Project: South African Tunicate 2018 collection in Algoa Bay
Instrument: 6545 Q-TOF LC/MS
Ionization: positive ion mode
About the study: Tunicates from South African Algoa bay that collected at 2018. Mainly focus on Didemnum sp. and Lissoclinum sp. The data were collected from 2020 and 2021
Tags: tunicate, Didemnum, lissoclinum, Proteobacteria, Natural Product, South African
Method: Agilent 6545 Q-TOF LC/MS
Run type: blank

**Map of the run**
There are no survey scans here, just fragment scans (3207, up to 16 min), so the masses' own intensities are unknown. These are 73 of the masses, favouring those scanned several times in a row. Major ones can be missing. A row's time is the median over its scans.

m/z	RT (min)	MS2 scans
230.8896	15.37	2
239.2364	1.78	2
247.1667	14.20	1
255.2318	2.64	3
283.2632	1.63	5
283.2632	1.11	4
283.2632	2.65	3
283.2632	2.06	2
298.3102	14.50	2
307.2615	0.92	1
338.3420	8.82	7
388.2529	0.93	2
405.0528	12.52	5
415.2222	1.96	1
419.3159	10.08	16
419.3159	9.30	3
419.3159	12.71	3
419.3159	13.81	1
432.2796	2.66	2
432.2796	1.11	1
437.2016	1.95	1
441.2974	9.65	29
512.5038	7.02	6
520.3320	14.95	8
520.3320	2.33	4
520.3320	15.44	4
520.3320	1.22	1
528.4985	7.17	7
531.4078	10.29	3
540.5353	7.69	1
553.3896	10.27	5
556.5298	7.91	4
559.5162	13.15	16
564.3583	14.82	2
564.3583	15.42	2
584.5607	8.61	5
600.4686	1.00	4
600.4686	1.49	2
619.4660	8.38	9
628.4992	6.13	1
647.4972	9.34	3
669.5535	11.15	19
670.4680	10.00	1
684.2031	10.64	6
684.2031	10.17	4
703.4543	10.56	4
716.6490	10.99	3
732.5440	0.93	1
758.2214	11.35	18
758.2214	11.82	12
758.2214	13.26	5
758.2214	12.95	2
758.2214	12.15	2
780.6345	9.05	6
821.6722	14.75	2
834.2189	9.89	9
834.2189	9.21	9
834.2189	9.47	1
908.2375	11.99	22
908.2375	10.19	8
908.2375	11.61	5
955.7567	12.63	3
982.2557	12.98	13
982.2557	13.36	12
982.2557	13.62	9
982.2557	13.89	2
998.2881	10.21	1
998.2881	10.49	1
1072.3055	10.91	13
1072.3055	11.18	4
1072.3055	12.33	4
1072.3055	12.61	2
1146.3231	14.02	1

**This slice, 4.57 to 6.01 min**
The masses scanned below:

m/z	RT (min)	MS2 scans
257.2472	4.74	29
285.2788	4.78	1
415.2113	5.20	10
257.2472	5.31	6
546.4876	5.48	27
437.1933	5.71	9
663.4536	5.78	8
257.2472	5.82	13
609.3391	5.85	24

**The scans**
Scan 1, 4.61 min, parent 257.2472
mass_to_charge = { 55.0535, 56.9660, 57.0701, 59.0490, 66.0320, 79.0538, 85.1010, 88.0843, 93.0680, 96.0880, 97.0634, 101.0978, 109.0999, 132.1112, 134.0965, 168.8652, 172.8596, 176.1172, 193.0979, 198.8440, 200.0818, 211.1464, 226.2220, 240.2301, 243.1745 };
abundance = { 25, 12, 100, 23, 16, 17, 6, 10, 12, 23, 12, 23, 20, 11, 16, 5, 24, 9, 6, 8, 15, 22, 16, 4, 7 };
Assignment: Ion formula C16H33O2+; adduct and structure open.

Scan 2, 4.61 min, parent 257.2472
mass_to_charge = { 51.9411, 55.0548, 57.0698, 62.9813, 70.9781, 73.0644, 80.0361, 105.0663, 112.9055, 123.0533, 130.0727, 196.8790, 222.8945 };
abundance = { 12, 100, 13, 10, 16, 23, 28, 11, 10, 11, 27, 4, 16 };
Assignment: Ion C16H33O2+, likely [M+H]+ of C16H32O2; structure open. Estimated probability 0.75.
Structure candidates for C16H32O2 [M+H]+, most likely first: Palmitic acid, CCCCCCCCCCCCCCCC(=O)O 0.14; 2-octyl-2-propan-2-yl-1,3-dioxepane, CCCCCCCCC1(C(C)C)OCCCCO1 0.04; other 0.82
Peak assignments: 55.0548 C4H7+; 57.0698 C4H9+; 73.0644 C4H9O+

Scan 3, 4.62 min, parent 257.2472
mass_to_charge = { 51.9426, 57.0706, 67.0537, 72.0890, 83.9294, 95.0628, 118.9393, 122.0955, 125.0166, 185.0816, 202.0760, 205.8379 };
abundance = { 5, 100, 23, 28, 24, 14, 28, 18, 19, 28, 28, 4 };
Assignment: Ion C16H33O2+, likely [M+H]+ of C16H32O2; structure open. Some main peaks are unassigned, so the spectrum may be mixed.

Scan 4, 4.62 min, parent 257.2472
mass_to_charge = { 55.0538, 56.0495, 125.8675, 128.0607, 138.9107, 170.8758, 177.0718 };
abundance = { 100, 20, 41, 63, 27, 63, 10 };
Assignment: Ion formula C16H33O2+; adduct and structure open.

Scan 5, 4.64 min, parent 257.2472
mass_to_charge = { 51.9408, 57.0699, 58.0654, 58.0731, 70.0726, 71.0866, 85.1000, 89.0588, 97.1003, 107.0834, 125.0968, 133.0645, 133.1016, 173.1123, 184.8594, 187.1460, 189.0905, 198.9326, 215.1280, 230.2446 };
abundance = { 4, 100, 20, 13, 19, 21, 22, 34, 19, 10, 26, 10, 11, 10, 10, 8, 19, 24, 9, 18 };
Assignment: Ion C16H33O2+, likely [M+H]+ of C16H32O2; structure open.

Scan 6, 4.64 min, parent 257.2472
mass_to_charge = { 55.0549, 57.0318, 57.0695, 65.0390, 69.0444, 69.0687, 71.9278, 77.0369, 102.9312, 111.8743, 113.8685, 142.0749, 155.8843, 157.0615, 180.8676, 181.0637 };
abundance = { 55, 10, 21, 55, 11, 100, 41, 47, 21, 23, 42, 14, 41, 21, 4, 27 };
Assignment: Best ion formula, uncertain: C16H33O2+. Some main peaks are unassigned, so the spectrum may be mixed.

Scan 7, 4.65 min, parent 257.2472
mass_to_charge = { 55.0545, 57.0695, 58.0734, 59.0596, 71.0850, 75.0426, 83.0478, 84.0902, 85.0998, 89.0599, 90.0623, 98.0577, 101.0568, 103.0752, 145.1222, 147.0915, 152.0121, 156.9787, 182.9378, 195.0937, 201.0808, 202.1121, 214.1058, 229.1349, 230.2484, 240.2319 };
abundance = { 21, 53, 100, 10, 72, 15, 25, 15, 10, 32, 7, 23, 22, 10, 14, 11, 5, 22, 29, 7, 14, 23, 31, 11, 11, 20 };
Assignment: Best ion formula, uncertain: C16H33O2+. Some main peaks are unassigned, so the spectrum may be mixed.

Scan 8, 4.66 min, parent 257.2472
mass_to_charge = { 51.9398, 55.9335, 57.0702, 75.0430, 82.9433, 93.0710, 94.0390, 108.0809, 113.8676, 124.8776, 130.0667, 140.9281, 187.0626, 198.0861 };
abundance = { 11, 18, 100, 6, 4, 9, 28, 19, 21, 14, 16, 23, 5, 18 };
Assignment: Ion formula C16H33O2+; adduct and structure open. Some main peaks are unassigned, so the spectrum may be mixed.

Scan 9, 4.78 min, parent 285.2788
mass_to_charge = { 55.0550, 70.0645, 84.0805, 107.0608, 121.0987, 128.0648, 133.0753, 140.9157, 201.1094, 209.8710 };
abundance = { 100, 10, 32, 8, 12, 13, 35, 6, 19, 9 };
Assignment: Low-mass fragments fit 84.0805 C5H10N+, 70.0645 C4H8N+, 55.0550 C4H7+. Formula: undetermined. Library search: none.

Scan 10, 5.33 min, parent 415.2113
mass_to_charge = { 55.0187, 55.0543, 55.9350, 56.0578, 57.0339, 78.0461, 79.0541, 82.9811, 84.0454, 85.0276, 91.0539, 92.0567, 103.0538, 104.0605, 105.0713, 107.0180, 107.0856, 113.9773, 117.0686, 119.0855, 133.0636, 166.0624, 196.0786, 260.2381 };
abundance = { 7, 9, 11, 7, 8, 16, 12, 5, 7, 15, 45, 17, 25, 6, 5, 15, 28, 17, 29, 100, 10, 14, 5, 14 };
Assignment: Ion formula C24H31O6+; adduct and structure open. Estimated probability 0.98.
Structure candidates, most likely first: Schizandrin, COc1cc2c(c(OC)c1OC)-c1c(cc(OC)c(OC)c1OC)CC(C)(O)C(C)C2 as [M+H-H2O]+ 0.23; CCc1ccc(C2OC3COC(c4ccc(CC)cc4)OC3C(C(O)CO)O2)cc1 as [M+H]+ 0.08; Dimethyldibenzylidene sorbitol, Cc1ccc(C2OC3COC(c4ccc(C)c(C)c4)OC3C(C(O)CO)O2)cc1C as [M+H]+ 0.08; other 0.61
Peak assignments: 55.0187 C3H3O+; 55.0543 C4H7+; 57.0339 C3H5O+; 78.0461 C6H6+•; 79.0541 C6H7+; 85.0276 C4H5O2+; 91.0539 C7H7+; 103.0538 C8H7+; 107.0856 C8H11+; 119.0855 C9H11+; 166.0624 C9H10O3+•

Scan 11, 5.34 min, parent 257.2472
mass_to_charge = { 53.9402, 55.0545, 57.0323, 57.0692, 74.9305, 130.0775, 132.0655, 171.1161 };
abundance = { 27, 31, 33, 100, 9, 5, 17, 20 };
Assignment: Ion formula C16H33O2+; adduct and structure open. Estimated probability 0.98.
Structure candidates for C16H32O2 [M+H]+, most likely first: Methyl pentadecanoate, CCCCCCCCCCCCCCC(=O)OC 0.39; Hexyl decanoate, CCCCCCCCCC(=O)OCCCCCC 0.09; 4-Methylpentyl 8-methylnonanoate, CC(C)CCCCCCC(=O)OCCCC(C)C 0.06; other 0.46
Peak assignments: 55.0545 C4H7+; 57.0692 C4H9+

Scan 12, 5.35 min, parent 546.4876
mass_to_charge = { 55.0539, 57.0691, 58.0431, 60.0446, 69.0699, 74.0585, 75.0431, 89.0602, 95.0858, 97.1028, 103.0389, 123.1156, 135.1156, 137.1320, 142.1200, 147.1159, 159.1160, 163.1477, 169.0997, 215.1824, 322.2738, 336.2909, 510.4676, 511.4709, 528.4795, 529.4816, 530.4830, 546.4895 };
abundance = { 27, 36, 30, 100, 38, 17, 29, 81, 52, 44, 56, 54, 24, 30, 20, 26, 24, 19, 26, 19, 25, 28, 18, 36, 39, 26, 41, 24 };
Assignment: Best ion formula, uncertain: C35H64NO3+. Estimated probability 0.86.
Peak assignments: 55.0539 C4H7+; 57.0691 C4H9+; 60.0446 C2H6NO+; 69.0699 C5H9+; 75.0431 C3H7O2+; 95.0858 C7H11+; 103.0389 C4H7O3+; 137.1320 C10H17+; 147.1159 C11H15+; 159.1160 C12H15+; 163.1477 C12H19+; 322.2738 C20H36NO2+; 336.2909 C21H38NO2+; 510.4676 C35H60NO+ loss of 2 H2O; 528.4795 C35H62NO2+ loss of H2O; 546.4895 precursor

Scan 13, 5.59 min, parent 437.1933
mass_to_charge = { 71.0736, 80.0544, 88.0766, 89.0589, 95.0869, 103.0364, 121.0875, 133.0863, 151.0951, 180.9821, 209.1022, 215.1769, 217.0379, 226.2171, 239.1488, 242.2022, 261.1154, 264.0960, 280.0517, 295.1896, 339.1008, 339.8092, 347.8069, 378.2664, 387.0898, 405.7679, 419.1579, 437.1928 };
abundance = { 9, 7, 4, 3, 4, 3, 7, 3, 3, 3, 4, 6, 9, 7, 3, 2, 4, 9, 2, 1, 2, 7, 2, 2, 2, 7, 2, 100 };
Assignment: Best ion formula, uncertain: C24H30NaO6+. A better scan would help confirm this.

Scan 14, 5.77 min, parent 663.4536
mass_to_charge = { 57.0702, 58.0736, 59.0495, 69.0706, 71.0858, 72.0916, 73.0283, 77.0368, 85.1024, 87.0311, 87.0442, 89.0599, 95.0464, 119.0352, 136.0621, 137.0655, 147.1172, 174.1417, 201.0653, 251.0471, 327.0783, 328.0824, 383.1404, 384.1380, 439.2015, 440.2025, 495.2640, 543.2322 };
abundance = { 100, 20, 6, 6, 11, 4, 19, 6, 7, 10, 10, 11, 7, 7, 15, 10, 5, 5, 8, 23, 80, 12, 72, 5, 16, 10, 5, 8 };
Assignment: Ion C42H64O4P+, likely [M+H]+ of C42H63O4P; structure open. Estimated probability 0.92. Class: Organic phosphoric acids and derivatives.
Structure candidates for C42H63O4P [M+H]+, most likely first: Tris(2,4-di-tert-butylphenyl)phosphate, CC(C)(C)c1ccc(OP(=O)(Oc2ccc(C(C)(C)C)cc2C(C)(C)C)Oc2ccc(C(C)(C)C)cc2C(C)(C)C)c(C(C)(C)C)c1 0.27; tris[2-(2,4,4-trimethylpentan-2-yl)phenyl] phosphate, CC(C)(C)CC(C)(C)c1ccccc1OP(=O)(Oc1ccccc1C(C)(C)CC(C)(C)C)Oc1ccccc1C(C)(C)CC(C)(C)C 0.05; tris[4-(2,4,4-trimethylpentan-2-yl)phenyl] phosphate, CC(C)(C)CC(C)(C)c1ccc(OP(=O)(Oc2ccc(C(C)(C)CC(C)(C)C)cc2)Oc2ccc(C(C)(C)CC(C)(C)C)cc2)cc1 0.03; other 0.65
Peak assignments: 57.0702 C4H9+; 59.0495 C3H7O+; 69.0706 C5H9+; 71.0858 C5H11+; 147.1172 C11H15+; 251.0471 C12H12O4P+; 327.0783 C18H16O4P+; 383.1404 C22H24O4P+; 439.2015 C26H32O4P+; 495.2640 C30H40O4P+

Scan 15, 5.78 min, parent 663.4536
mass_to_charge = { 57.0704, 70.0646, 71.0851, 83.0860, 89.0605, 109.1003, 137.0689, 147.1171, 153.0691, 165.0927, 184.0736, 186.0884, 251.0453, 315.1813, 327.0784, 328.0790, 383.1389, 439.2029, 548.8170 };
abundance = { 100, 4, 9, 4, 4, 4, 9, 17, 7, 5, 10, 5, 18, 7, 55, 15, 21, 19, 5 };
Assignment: Ion C42H64O4P+, likely [M+H]+ of C42H63O4P; structure open. Estimated probability 0.92. Class: Organic phosphoric acids and derivatives.
Structure candidates for C42H63O4P [M+H]+, most likely first: Tris(2,4-di-tert-butylphenyl)phosphate, CC(C)(C)c1ccc(OP(=O)(Oc2ccc(C(C)(C)C)cc2C(C)(C)C)Oc2ccc(C(C)(C)C)cc2C(C)(C)C)c(C(C)(C)C)c1 0.45; tris[2-(2,4,4-trimethylpentan-2-yl)phenyl] phosphate, CC(C)(C)CC(C)(C)c1ccccc1OP(=O)(Oc1ccccc1C(C)(C)CC(C)(C)C)Oc1ccccc1C(C)(C)CC(C)(C)C 0.05; other 0.50
Peak assignments: 57.0704 C4H9+; 71.0851 C5H11+; 83.0860 C6H11+; 109.1003 C8H13+; 147.1171 C11H15+; 153.0691 C12H9+; 251.0453 C12H12O4P+; 383.1389 C22H24O4P+; 439.2029 C26H32O4P+

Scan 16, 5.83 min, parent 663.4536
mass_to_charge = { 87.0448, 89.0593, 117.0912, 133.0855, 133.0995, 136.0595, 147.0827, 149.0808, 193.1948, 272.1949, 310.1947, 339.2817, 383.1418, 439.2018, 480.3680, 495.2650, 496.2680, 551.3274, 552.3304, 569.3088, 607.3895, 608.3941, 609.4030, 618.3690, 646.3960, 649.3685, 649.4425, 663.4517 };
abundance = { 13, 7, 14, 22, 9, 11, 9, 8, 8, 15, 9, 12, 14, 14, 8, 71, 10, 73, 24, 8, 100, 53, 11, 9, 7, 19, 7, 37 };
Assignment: [M+H]+ of C42H63O4P. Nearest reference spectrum Tris(2,4-di-tert-butylphenyl)phosphate, CC(C)(C)c1ccc(OP(=O)(Oc2ccc(C(C)(C)C)cc2C(C)(C)C)Oc2ccc(C(C)(C)C)cc2C(C)(C)C)c(C(C)(C)C)c1; the fit is partial, so an isomer is as likely. Class: Organic acids and derivatives > Organic phosphoric acids and derivatives.
Peak assignments: 383.1418 C22H24O4P+; 439.2018 C26H32O4P+; 495.2650 C30H40O4P+; 551.3274 C34H48O4P+; 607.3895 C38H56O4P+ loss of C4H8; 609.4030 C38H58O4P+ loss of C4H6; 663.4517 precursor

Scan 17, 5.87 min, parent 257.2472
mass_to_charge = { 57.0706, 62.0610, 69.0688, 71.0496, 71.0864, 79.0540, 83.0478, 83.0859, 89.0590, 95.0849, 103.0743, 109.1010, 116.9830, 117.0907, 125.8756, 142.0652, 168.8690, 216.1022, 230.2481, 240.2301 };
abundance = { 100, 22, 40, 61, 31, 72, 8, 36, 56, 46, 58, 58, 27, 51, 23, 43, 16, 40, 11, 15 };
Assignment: Ion C16H33O2+, likely [M+H]+ of C16H32O2; structure open. Estimated probability 0.81.
Peak assignments: 57.0706 C4H9+; 69.0688 C5H9+; 71.0496 C4H7O+; 71.0864 C5H11+; 79.0540 C6H7+; 83.0859 C6H11+; 95.0849 C7H11+; 103.0743 C5H11O2+; 109.1010 C8H13+; 117.0907 C6H13O2+

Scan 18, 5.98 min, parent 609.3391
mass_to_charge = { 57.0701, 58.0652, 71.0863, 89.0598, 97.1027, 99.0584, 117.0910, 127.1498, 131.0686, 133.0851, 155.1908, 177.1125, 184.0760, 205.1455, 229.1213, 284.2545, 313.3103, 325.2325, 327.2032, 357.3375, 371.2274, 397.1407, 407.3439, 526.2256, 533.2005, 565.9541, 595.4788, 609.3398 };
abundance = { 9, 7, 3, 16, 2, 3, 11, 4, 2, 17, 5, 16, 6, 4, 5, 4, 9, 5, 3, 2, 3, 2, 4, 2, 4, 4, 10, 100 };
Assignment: Low-mass fragments fit 89.0598 C4H9O2+, 71.0863 C5H11+, 58.0652 C3H8N+, 57.0701 C4H9+. Formula: undetermined. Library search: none.

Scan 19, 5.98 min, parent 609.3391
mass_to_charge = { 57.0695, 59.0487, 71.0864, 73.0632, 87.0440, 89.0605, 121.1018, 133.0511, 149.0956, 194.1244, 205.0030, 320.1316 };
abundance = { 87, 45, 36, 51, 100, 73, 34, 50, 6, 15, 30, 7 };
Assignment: Best ion formula, uncertain: C34H50NaO8+. A better scan would help confirm this. Estimated probability 0.76.
Peak assignments: 57.0695 C4H9+; 59.0487 C3H7O+; 71.0864 C5H11+; 87.0440 C4H7O2+; 121.1018 C9H13+; 149.0956 C10H13O+

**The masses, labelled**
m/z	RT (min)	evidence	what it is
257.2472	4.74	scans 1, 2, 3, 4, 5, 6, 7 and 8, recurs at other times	probably C16H32O2 [M+H]+ (perhaps background, or a peak's tail)
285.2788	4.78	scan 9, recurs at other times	unlabelled (perhaps background, or a peak's tail)
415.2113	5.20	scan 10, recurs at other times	C24H31O6+ (perhaps background, or a peak's tail)
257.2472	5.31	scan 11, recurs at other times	C16H33O2+ (perhaps background, or a peak's tail)
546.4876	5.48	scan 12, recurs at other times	tentatively C35H64NO3+ (perhaps background, or a peak's tail)
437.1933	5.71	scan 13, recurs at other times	tentatively C24H30NaO6+ (perhaps background, or a peak's tail)
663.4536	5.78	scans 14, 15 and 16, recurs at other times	tentatively Tris(2,4-di-tert-butylphenyl)phosphate or an isomer, C42H63O4P [M+H]+, usually a lab contaminant (perhaps background, or a peak's tail)
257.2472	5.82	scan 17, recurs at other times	probably C16H32O2 [M+H]+ (perhaps background, or a peak's tail)
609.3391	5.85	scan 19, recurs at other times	tentatively C34H50NaO8+ (perhaps background, or a peak's tail)